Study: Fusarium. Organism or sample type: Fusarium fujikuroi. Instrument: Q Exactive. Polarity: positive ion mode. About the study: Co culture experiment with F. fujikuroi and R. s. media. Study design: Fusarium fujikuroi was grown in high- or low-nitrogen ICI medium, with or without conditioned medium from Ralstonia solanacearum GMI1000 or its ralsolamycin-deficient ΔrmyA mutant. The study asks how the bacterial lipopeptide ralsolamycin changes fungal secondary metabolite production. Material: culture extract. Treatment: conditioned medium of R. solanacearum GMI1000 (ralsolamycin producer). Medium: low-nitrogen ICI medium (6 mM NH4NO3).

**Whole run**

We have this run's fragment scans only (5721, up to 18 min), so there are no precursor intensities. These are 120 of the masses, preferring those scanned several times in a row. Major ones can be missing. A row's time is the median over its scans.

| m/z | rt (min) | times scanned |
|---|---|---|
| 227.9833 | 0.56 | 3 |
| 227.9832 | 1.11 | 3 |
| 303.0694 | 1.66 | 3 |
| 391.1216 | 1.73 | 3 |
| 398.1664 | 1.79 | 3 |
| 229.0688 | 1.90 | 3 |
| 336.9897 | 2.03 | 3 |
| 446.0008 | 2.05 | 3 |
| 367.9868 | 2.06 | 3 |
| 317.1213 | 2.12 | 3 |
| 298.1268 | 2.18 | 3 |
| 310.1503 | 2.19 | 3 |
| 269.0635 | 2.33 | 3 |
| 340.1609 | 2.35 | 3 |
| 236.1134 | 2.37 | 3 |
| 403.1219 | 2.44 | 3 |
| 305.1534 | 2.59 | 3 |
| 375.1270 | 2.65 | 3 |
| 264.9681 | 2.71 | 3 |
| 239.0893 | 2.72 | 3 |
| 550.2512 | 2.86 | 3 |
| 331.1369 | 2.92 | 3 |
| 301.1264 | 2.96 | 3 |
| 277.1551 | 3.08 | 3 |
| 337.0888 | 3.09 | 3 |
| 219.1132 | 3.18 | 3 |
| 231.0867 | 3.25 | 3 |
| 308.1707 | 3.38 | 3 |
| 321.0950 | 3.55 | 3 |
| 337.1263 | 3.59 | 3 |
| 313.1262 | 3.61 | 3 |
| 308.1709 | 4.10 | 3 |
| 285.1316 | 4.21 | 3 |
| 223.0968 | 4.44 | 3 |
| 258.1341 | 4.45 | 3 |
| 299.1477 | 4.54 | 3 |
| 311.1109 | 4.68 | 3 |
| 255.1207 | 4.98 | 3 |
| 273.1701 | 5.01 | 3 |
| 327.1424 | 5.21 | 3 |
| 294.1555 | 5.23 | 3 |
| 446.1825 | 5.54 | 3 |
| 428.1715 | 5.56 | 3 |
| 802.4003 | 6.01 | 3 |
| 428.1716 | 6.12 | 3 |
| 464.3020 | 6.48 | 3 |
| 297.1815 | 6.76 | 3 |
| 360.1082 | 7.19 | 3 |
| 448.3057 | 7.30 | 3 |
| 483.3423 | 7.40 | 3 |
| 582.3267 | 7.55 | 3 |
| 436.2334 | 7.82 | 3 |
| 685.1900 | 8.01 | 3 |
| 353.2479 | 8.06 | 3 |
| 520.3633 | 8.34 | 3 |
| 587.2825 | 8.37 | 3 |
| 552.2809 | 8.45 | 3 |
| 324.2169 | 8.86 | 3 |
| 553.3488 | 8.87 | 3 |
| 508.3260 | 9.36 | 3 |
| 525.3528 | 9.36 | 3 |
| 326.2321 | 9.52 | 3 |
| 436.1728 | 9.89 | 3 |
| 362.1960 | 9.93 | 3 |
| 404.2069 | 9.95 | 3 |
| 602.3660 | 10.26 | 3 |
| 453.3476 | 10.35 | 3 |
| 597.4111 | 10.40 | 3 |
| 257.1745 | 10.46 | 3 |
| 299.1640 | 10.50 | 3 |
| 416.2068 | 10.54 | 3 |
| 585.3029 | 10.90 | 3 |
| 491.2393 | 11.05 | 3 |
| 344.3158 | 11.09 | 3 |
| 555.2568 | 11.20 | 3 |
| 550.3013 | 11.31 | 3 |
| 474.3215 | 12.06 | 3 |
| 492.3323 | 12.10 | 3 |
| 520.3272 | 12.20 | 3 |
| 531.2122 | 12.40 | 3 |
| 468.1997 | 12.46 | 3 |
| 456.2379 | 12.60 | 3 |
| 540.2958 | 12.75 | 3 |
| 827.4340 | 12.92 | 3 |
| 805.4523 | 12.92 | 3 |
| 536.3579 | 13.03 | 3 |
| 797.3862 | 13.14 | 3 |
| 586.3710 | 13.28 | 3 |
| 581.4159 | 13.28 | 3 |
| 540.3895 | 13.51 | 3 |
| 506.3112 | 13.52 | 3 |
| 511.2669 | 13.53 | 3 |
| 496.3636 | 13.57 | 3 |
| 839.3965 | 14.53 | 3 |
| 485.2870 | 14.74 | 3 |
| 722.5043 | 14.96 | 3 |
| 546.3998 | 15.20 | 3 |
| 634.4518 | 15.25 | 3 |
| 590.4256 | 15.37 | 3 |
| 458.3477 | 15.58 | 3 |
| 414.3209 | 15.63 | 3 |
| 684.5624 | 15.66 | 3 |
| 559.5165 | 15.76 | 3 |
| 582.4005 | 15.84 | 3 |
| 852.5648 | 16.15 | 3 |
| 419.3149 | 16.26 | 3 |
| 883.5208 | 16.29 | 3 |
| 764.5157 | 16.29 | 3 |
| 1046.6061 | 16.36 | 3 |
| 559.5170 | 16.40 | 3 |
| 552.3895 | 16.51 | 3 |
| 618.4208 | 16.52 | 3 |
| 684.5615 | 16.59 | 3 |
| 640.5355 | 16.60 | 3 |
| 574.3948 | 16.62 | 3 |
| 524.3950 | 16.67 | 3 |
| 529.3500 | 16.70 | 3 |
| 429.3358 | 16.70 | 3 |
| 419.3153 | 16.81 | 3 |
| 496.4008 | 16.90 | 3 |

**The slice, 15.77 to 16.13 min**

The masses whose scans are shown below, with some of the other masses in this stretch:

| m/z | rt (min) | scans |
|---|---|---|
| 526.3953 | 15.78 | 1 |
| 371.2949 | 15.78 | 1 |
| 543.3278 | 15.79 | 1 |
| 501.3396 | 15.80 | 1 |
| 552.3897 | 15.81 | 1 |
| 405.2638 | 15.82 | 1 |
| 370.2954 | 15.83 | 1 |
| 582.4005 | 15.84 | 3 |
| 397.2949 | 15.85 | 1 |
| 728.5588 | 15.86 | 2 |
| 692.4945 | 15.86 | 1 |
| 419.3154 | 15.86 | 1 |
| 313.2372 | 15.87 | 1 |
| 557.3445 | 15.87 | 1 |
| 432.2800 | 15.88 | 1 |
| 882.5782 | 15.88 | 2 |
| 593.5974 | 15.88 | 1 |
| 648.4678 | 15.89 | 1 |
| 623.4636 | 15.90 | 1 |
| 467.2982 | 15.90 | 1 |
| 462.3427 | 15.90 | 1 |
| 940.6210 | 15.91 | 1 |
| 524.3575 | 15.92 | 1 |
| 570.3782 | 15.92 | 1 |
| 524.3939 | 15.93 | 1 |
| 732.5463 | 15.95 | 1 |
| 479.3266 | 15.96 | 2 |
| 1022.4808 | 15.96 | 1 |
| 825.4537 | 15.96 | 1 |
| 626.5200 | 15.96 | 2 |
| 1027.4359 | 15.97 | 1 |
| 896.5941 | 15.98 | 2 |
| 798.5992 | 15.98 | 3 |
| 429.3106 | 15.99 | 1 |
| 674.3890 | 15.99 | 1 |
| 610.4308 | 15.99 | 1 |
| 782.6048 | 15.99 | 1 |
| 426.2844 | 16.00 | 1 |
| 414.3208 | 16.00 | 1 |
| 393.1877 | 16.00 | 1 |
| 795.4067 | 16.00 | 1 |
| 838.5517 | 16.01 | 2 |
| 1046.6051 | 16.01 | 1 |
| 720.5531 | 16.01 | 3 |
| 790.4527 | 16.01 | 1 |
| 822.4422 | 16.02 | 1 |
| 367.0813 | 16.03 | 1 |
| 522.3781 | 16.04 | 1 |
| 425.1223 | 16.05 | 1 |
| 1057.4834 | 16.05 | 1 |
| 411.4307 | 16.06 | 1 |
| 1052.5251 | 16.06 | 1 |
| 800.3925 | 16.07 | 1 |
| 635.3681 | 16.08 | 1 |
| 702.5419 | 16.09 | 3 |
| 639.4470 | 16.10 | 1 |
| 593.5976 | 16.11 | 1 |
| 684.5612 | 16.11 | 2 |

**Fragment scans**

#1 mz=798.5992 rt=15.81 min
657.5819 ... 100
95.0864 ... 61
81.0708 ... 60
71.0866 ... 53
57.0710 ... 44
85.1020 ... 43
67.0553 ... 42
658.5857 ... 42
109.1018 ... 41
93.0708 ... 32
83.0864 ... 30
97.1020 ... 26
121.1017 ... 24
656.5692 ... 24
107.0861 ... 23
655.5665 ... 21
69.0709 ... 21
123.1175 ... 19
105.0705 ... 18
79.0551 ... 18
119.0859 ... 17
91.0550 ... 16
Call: Ion formula C45H85NO8P+; adduct and structure open. (p = 0.99). Class: Glycerophospholipids.
Annotated peaks:
57.0710 C4H9+
67.0553 C5H7+
69.0709 C5H9+
71.0866 C5H11+
79.0551 C6H7+
81.0708 C6H9+
83.0864 C6H11+
85.1020 C6H13+
91.0550 C7H7+
93.0708 C7H9+
95.0864 C7H11+
97.1020 C7H13+
105.0705 C8H9+
107.0861 C8H11+
109.1018 C8H13+
119.0859 C9H11+
121.1017 C9H13+
123.1175 C9H15+
655.5665 C43H75O4+
657.5819 C43H77O4+

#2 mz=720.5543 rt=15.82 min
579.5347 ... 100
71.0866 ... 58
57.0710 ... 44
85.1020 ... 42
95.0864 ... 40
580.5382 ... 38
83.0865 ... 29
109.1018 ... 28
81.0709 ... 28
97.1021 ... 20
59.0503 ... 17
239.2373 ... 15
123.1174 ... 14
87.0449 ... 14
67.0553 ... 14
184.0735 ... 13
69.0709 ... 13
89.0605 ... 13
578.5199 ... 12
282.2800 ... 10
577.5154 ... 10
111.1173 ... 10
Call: Ion formula C39H79NO8P+; adduct and structure open. (p = 1.00).
Annotated peaks:
59.0503 C3H7O+
67.0553 C5H7+
69.0709 C5H9+
71.0866 C5H11+
81.0709 C6H9+
83.0865 C6H11+
85.1020 C6H13+
87.0449 C4H7O2+
95.0864 C7H11+
97.1021 C7H13+
109.1018 C8H13+
111.1173 C8H15+
123.1174 C9H15+
184.0735 C5H15NO4P+
239.2373 C16H31O+
282.2800 C18H36NO+
579.5347 C37H71O4+

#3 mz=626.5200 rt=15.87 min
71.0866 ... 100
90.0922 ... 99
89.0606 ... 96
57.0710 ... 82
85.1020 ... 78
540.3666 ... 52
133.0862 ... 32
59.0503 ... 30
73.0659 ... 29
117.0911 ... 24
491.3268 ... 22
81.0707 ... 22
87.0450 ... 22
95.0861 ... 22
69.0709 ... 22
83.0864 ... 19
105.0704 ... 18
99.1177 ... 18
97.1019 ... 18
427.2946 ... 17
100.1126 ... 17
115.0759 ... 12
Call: Ion formula C33H72NO9+; adduct and structure open. (p = 0.96).
Annotated peaks:
57.0710 C4H9+
69.0709 C5H9+
71.0866 C5H11+
73.0659 C4H9O+
81.0707 C6H9+
83.0864 C6H11+
85.1020 C6H13+
87.0450 C4H7O2+
95.0861 C7H11+
97.1019 C7H13+
99.1177 C7H15+
105.0704 C8H9+
115.0759 C6H11O2+
117.0911 C6H13O2+

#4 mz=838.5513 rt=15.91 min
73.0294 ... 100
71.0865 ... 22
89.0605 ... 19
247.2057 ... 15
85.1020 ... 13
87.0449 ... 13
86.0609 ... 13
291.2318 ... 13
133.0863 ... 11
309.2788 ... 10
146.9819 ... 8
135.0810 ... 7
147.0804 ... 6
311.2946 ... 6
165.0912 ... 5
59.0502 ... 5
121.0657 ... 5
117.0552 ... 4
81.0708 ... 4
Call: Tentatively CCCCCCCCCc1ccc(OCCOCCOCCOCCOCCOCCOCCOCCOCCOCCOCCOCCOCCC(=O)O)cc1 or a related isomer (C42H76O15, [M+NH4]+). (p = 0.51).
Annotated peaks:
59.0502 C3H7O+
71.0865 C5H11+
73.0294 C3H5O2+
81.0708 C6H9+
85.1020 C6H13+
87.0449 C4H7O2+
89.0605 C4H9O2+
117.0552 C5H9O3+
121.0657 C8H9O+
133.0863 C6H13O3+
135.0810 C9H11O+
147.0804 C10H11O+
165.0912 C10H13O2+
247.2057 C17H27O+
291.2318 C19H31O2+
309.2788 C20H37O2+
311.2946 C20H39O2+
Possible structures for C42H76O15 [M+NH4]+ (probability):
CCCCCCCCCc1ccc(OCCOCCOCCOCCOCCOCCOCCOCCOCCOCCOCCOCCOCCC(=O)O)cc1 (35%)
CCCCCCCCCc1ccc(OCCOCCOCCOCCOCCOCCOCCOCCOCCOCCOCCOCCOCC(=O)OC)cc1 (5%)
none of these (60%)

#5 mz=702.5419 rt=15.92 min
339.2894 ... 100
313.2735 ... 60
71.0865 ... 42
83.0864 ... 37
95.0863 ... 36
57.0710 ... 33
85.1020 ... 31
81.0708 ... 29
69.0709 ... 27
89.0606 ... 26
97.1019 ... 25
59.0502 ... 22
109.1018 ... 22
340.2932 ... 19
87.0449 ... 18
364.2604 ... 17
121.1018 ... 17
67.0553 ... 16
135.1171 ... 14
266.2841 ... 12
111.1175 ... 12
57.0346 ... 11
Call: Ion formula C39H77NO7P+; adduct and structure open. (p = 1.00).
Annotated peaks:
57.0346 C3H5O+
57.0710 C4H9+
59.0502 C3H7O+
67.0553 C5H7+
69.0709 C5H9+
71.0865 C5H11+
81.0708 C6H9+
83.0864 C6H11+
85.1020 C6H13+
87.0449 C4H7O2+
95.0863 C7H11+
97.1019 C7H13+
109.1018 C8H13+
111.1175 C8H15+
121.1018 C9H13+
135.1171 C10H15+
266.2841 C18H36N+
313.2735 C19H37O3+
339.2894 C21H39O3+
364.2604 C18H39NO4P+

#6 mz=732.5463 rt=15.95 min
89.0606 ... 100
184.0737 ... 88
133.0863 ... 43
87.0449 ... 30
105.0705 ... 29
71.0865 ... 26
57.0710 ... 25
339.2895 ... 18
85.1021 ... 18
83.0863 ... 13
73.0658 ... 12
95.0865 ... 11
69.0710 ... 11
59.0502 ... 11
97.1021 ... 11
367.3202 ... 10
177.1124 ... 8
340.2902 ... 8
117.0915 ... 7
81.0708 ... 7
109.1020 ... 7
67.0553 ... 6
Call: Low-mass fragments fit 133.0863 C6H13O3+, 117.0915 C6H13O2+, 109.1020 C8H13+, 105.0705 C8H9+, 97.1021 C7H13+, 95.0865 C7H11+, 89.0606 C4H9O2+, 87.0449 C4H7O2+, 85.1021 C6H13+, 83.0863 C6H11+, 81.0708 C6H9+, 73.0658 C4H9O+, 71.0865 C5H11+.

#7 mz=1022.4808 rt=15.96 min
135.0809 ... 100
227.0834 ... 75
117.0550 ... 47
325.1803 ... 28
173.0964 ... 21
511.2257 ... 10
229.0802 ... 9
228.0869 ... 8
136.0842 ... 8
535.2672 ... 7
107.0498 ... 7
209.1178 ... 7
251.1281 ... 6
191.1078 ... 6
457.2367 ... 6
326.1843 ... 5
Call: Low-mass fragments fit 135.0809 C9H11O+, 117.0550 C5H9O3+, 107.0498 C7H7O+.

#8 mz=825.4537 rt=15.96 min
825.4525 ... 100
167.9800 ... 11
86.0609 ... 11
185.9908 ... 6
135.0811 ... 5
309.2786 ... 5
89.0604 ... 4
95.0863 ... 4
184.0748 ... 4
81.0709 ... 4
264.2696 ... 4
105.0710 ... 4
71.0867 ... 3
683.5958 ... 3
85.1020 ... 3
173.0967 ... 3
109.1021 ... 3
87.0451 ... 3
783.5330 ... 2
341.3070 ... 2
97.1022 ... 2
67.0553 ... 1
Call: Low-mass fragments fit 135.0811 C9H11O+, 109.1021 C8H13+, 97.1022 C7H13+, 95.0863 C7H11+, 89.0604 C4H9O2+, 86.0609 C4H8NO+, 85.1020 C6H13+, 81.0709 C6H9+.

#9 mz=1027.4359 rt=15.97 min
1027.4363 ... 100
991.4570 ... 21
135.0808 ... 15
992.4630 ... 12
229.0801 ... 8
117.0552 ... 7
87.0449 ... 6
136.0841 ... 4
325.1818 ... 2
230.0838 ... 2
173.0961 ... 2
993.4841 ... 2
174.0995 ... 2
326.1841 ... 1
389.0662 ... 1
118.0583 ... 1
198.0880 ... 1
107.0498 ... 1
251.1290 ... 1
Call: Low-mass fragments fit 135.0808 C9H11O+, 117.0552 C5H9O3+, 107.0498 C7H7O+, 87.0449 C4H7O2+.

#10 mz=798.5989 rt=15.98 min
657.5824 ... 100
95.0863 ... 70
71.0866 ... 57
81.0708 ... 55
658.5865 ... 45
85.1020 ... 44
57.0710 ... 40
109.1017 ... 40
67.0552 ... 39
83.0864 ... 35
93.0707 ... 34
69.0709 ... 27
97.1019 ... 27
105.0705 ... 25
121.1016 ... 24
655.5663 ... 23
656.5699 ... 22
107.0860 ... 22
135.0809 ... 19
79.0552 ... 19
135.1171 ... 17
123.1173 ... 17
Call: Ion formula C45H85NO8P+; adduct and structure open. (p = 0.99).
Annotated peaks:
57.0710 C4H9+
67.0552 C5H7+
69.0709 C5H9+
71.0866 C5H11+
79.0552 C6H7+
81.0708 C6H9+
83.0864 C6H11+
85.1020 C6H13+
93.0707 C7H9+
95.0863 C7H11+
97.1019 C7H13+
105.0705 C8H9+
107.0860 C8H11+
109.1017 C8H13+
121.1016 C9H13+
123.1173 C9H15+
135.0809 C9H11O+
135.1171 C10H15+
655.5663 C43H75O4+
657.5824 C43H77O4+

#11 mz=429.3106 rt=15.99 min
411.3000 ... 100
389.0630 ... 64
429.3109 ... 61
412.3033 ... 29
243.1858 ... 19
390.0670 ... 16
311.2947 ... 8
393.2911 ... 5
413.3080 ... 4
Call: Ion formula probably C26H41N2O3+. (p = 0.83).
Annotated peaks:
243.1858 C16H23N2+
393.2911 C26H37N2O+ loss of 2 H2O
411.3000 C26H39N2O2+ loss of H2O
429.3109 precursor

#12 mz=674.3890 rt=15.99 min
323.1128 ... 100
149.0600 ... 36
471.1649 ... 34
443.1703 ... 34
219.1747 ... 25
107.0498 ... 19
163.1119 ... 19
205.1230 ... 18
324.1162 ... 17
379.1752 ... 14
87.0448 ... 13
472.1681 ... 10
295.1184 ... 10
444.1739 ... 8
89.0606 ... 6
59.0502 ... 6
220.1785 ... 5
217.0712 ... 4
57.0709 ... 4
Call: Ion C37H56NO10+, likely [M+NH4]+ of C37H52O10; structure open. (p = 0.94).
Annotated peaks:
57.0709 C4H9+
59.0502 C3H7O+
87.0448 C4H7O2+
107.0498 C7H7O+
149.0600 C9H9O2+
163.1119 C11H15O+
205.1230 C13H17O2+
217.0712 C9H13O6+
219.1747 C15H23O+
295.1184 C15H19O6+
323.1128 C16H19O7+
379.1752 C20H27O7+
443.1703 C24H27O8+

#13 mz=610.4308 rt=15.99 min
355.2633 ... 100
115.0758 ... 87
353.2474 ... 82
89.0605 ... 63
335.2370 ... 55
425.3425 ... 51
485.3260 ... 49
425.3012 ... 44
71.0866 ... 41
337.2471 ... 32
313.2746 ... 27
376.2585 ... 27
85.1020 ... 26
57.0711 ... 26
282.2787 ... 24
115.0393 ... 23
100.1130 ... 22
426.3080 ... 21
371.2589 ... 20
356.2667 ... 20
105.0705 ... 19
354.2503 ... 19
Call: Ion formula probably C34H60NO8+. (p = 0.50).
Annotated peaks:
71.0866 C5H11+
85.1020 C6H13+
105.0705 C8H9+
115.0393 C5H7O3+
115.0758 C6H11O2+
282.2787 C18H36NO+
313.2746 C19H37O3+
335.2370 C24H31O+
426.3080 C20H44NO8+

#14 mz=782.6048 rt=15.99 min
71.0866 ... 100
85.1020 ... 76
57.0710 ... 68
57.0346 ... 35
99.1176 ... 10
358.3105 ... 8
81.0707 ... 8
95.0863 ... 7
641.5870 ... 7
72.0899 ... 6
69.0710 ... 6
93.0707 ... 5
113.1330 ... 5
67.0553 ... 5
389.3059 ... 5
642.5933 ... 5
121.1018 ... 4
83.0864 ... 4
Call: Ion formula probably C45H85NO7P+. (p = 0.78). Class: Glycerophospholipids.
Annotated peaks:
57.0346 C3H5O+
57.0710 C4H9+
67.0553 C5H7+
69.0710 C5H9+
71.0866 C5H11+
81.0707 C6H9+
83.0864 C6H11+
85.1020 C6H13+
93.0707 C7H9+
95.0863 C7H11+
99.1176 C7H15+
113.1330 C8H17+
121.1018 C9H13+
358.3105 C24H40NO+
389.3059 C25H41O3+
641.5870 C43H77O3+

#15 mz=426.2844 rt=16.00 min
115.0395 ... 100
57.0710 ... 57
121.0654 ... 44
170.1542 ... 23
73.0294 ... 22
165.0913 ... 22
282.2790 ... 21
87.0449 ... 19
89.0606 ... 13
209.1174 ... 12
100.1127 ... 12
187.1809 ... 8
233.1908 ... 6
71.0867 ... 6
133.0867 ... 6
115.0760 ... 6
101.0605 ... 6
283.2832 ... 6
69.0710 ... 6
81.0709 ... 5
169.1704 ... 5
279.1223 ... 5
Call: Ion formula probably C23H40NO6+. (p = 0.61).
Annotated peaks:
57.0710 C4H9+
69.0710 C5H9+
71.0867 C5H11+
73.0294 C3H5O2+
81.0709 C6H9+
87.0449 C4H7O2+
101.0605 C5H9O2+
115.0395 C5H7O3+
115.0760 C6H11O2+
121.0654 C8H9O+
165.0913 C10H13O2+
170.1542 C10H20NO+
209.1174 C12H17O3+
233.1908 C16H25O+
282.2790 C18H36NO+

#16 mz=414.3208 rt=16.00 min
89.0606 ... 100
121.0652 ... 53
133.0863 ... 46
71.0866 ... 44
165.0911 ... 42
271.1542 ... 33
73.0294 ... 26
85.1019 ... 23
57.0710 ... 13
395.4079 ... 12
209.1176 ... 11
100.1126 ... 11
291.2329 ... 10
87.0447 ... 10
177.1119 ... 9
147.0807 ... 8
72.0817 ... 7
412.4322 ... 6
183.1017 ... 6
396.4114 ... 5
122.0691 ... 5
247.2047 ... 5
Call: Ion formula C23H44NO5+; adduct and structure open. (p = 1.00).
Annotated peaks:
57.0710 C4H9+
71.0866 C5H11+
73.0294 C3H5O2+
85.1019 C6H13+
87.0447 C4H7O2+
121.0652 C8H9O+
147.0807 C10H11O+
165.0911 C10H13O2+
183.1017 C10H15O3+
209.1176 C12H17O3+
271.1542 C14H23O5+

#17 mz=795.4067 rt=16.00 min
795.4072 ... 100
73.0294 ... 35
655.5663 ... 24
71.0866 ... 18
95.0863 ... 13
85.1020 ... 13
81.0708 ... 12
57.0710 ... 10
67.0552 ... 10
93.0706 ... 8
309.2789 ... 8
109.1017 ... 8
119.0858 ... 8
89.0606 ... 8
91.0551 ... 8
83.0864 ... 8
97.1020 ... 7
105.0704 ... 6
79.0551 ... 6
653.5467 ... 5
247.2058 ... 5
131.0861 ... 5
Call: Low-mass fragments fit 131.0861 C10H11+, 119.0858 C9H11+, 109.1017 C8H13+, 105.0704 C8H9+, 97.1020 C7H13+, 95.0863 C7H11+, 93.0706 C7H9+, 91.0551 C7H7+, 89.0606 C4H9O2+, 85.1020 C6H13+, 83.0864 C6H11+, 81.0708 C6H9+, 79.0551 C6H7+, 73.0294 C3H5O2+, 67.0552 C5H7+.

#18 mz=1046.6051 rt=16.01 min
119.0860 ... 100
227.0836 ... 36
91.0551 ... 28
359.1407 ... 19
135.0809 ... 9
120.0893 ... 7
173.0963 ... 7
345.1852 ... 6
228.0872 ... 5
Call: Low-mass fragments fit 135.0809 C9H11O+, 119.0860 C9H11+, 91.0551 C7H7+.

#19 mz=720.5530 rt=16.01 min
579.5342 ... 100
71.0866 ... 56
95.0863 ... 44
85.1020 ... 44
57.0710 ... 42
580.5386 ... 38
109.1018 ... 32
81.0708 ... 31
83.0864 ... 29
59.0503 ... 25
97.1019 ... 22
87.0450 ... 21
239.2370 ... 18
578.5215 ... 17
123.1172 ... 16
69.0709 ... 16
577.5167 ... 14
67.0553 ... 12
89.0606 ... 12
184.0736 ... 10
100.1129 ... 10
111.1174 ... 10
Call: Ion formula C39H79NO8P+; adduct and structure open. (p = 1.00). Class: Glycerophospholipids.
Annotated peaks:
57.0710 C4H9+
59.0503 C3H7O+
67.0553 C5H7+
69.0709 C5H9+
71.0866 C5H11+
81.0708 C6H9+
83.0864 C6H11+
85.1020 C6H13+
87.0450 C4H7O2+
95.0863 C7H11+
97.1019 C7H13+
100.1129 C6H14N+
109.1018 C8H13+
111.1174 C8H15+
123.1172 C9H15+
184.0736 C5H15NO4P+
239.2370 C16H31O+
579.5342 C37H71O4+

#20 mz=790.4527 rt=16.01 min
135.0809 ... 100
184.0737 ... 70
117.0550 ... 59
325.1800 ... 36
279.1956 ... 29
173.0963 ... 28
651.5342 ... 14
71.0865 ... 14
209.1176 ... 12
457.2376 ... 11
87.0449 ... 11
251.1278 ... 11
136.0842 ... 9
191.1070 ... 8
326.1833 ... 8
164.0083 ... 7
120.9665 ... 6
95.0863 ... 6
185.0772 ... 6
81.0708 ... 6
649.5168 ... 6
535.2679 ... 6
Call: Low-mass fragments fit 135.0809 C9H11O+, 117.0550 C5H9O3+, 95.0863 C7H11+, 87.0449 C4H7O2+, 81.0708 C6H9+, 71.0865 C5H11+.

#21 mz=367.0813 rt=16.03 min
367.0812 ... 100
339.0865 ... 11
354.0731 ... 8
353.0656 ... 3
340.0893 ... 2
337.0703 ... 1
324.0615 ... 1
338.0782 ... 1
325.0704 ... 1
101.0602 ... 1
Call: Level 4: C20H14O7 | [M+H]+.
Annotated peaks:
325.0704 C18H13O6+ loss of C2H2O
337.0703 C19H13O6+ loss of CH2O
339.0865 C19H15O6+ loss of CO
353.0656 C19H13O7+ loss of CH2
354.0731 C19H14O7+•
367.0812 precursor

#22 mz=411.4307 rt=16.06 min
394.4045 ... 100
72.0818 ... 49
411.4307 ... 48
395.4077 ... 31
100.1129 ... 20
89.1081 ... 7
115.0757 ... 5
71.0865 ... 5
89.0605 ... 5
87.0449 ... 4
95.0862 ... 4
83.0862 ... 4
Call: Ion C26H55N2O+, likely [M+H]+ of C26H54N2O; structure open. (p = 0.90).
Annotated peaks:
71.0865 C5H11+
72.0818 C4H10N+
83.0862 C6H11+
89.1081 C4H13N2+
95.0862 C7H11+
100.1129 C6H14N+
394.4045 C26H52NO+ loss of NH3
411.4307 precursor
Possible structures for C26H54N2O [M+H]+ (probability):
N-(4-aminobutyl)docosanamide, CCCCCCCCCCCCCCCCCCCCCC(=O)NCCCCN (in silico) (11%)
CCCCCCCCCCCCCCCCCCCCCCC(=O)NCCCN (in silico) (5%)
none of these (84%)

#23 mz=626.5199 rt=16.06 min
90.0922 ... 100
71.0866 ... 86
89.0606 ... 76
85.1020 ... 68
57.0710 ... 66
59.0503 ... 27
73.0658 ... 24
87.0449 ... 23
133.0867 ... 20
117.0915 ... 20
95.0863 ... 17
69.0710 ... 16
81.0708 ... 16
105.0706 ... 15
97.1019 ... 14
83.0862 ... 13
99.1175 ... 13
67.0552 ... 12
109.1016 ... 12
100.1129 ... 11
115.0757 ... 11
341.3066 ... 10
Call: Ion formula C33H72NO9+; adduct and structure open. (p = 0.96).
Annotated peaks:
57.0710 C4H9+
67.0552 C5H7+
69.0710 C5H9+
71.0866 C5H11+
73.0658 C4H9O+
81.0708 C6H9+
83.0862 C6H11+
85.1020 C6H13+
87.0449 C4H7O2+
95.0863 C7H11+
97.1019 C7H13+
99.1175 C7H15+
105.0706 C8H9+
109.1016 C8H13+
115.0757 C6H11O2+
117.0915 C6H13O2+
341.3066 C21H41O3+

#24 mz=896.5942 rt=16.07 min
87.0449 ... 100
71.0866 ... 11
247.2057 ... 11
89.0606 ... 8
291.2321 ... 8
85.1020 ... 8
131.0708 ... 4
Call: Ion C45H86NO16+, likely [M+NH4]+ of C45H82O16; structure open. (p = 0.91).
Annotated peaks:
71.0866 C5H11+
85.1020 C6H13+
87.0449 C4H7O2+
89.0606 C4H9O2+
131.0708 C6H11O3+
247.2057 C17H27O+
291.2321 C19H31O2+
Possible structures for C45H82O16 [M+NH4]+ (probability):
CCCCCCCCCc1ccc(OCCOCCOCCOCCOCCOCCOCCOCCOCCOCCOCCOCCOCCOCCOC(C)=O)cc1 (in silico) (22%)
none of these (78%)

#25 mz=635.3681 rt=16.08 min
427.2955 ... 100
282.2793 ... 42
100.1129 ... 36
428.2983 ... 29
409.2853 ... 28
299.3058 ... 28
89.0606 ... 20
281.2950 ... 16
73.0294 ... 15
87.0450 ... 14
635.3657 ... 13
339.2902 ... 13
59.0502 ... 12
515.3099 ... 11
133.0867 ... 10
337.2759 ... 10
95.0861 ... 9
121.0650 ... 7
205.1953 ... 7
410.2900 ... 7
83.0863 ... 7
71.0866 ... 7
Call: Low-mass fragments fit 133.0867 C6H13O3+, 121.0650 C8H9O+, 100.1129 C6H14N+, 95.0861 C7H11+, 89.0606 C4H9O2+, 87.0450 C4H7O2+, 83.0863 C6H11+.

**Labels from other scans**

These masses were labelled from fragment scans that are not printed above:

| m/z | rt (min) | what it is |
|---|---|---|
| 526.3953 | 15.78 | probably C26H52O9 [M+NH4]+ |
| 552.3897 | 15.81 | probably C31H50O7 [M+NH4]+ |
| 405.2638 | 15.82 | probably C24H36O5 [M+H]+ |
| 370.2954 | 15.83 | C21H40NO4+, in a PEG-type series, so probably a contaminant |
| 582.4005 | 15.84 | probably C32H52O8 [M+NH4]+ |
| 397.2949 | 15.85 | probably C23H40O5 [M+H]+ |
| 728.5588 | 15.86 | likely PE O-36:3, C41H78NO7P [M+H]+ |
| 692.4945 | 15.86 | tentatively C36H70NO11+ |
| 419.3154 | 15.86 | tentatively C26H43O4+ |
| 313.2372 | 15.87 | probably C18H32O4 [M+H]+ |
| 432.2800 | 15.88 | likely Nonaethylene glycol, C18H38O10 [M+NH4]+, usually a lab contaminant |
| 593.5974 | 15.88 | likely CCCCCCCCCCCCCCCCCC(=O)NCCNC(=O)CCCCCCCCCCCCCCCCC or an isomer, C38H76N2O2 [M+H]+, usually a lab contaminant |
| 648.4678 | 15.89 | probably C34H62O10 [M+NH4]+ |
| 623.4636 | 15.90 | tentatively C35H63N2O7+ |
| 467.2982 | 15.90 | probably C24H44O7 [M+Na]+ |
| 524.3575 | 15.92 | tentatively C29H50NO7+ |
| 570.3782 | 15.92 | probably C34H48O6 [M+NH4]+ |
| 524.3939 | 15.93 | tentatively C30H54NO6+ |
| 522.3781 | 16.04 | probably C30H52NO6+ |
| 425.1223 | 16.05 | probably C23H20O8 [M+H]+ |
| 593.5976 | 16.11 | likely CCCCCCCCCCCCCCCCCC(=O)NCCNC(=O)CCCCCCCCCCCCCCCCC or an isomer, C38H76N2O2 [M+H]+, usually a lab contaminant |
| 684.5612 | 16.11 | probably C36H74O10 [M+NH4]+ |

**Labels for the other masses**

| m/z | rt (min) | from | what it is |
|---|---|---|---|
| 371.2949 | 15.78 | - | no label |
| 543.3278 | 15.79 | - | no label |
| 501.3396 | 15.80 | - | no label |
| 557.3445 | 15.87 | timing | probably [M+Na]+ of the molecule that gives 552.3897 (C31H50O7) |
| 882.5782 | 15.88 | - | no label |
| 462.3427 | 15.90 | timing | probably [M+NH4]+ of the molecule that gives 467.2982 (C24H44O7) |
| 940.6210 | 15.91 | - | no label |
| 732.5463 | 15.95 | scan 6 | no label |
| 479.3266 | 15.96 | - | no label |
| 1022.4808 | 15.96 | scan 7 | no label |
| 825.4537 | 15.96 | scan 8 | no label |
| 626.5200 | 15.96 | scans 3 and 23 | C33H72NO9+ |
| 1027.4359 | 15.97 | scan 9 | no label |
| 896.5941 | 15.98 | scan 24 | probably C45H82O16 [M+NH4]+, in a PEG-type series, so probably a contaminant |
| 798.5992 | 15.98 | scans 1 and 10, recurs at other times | C45H85NO8P+ (perhaps background, or a peak's tail) |
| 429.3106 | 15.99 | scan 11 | tentatively C26H41N2O3+ |
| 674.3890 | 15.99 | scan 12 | probably C37H52O10 [M+NH4]+ |
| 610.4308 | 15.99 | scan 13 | tentatively C34H60NO8+ |
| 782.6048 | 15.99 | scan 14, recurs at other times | tentatively C45H85NO7P+ (perhaps background, or a peak's tail) |
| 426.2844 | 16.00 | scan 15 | tentatively C23H40NO6+ |
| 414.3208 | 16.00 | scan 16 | C23H44NO5+ |
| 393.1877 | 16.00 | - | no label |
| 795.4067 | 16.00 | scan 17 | no label |
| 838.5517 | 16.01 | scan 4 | tentatively CCCCCCCCCc1ccc(OCCOCCOCCOCCOCCOCCOCCOCCOCCOCCOCCOCCOCCC(=O)O)cc1 or an isomer, C42H76O15 [M+NH4]+, usually a lab contaminant |
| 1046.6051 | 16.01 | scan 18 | no label |
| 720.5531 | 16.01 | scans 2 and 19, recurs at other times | C39H79NO8P+ (perhaps background, or a peak's tail) |
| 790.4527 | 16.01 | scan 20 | no label |
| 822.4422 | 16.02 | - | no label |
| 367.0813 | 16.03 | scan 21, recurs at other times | probably C20H14O7 [M+H]+ (perhaps background, or a peak's tail) |
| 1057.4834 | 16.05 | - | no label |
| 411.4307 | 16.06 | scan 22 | probably C26H54N2O [M+H]+ |
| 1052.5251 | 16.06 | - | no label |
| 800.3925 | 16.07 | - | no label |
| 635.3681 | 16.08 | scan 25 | no label |
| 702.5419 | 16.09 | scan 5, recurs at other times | C39H77NO7P+ (perhaps background, or a peak's tail) |
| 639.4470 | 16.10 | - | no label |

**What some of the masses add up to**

- At 15.81 min, 2 masses probably come from one molecule, C31H50O7: 552.3897 [M+NH4]+ and 557.3445 [M+Na]+.
- At 15.90 min, 2 masses probably come from one molecule, C24H44O7: 467.2982 [M+Na]+ and 462.3427 [M+NH4]+.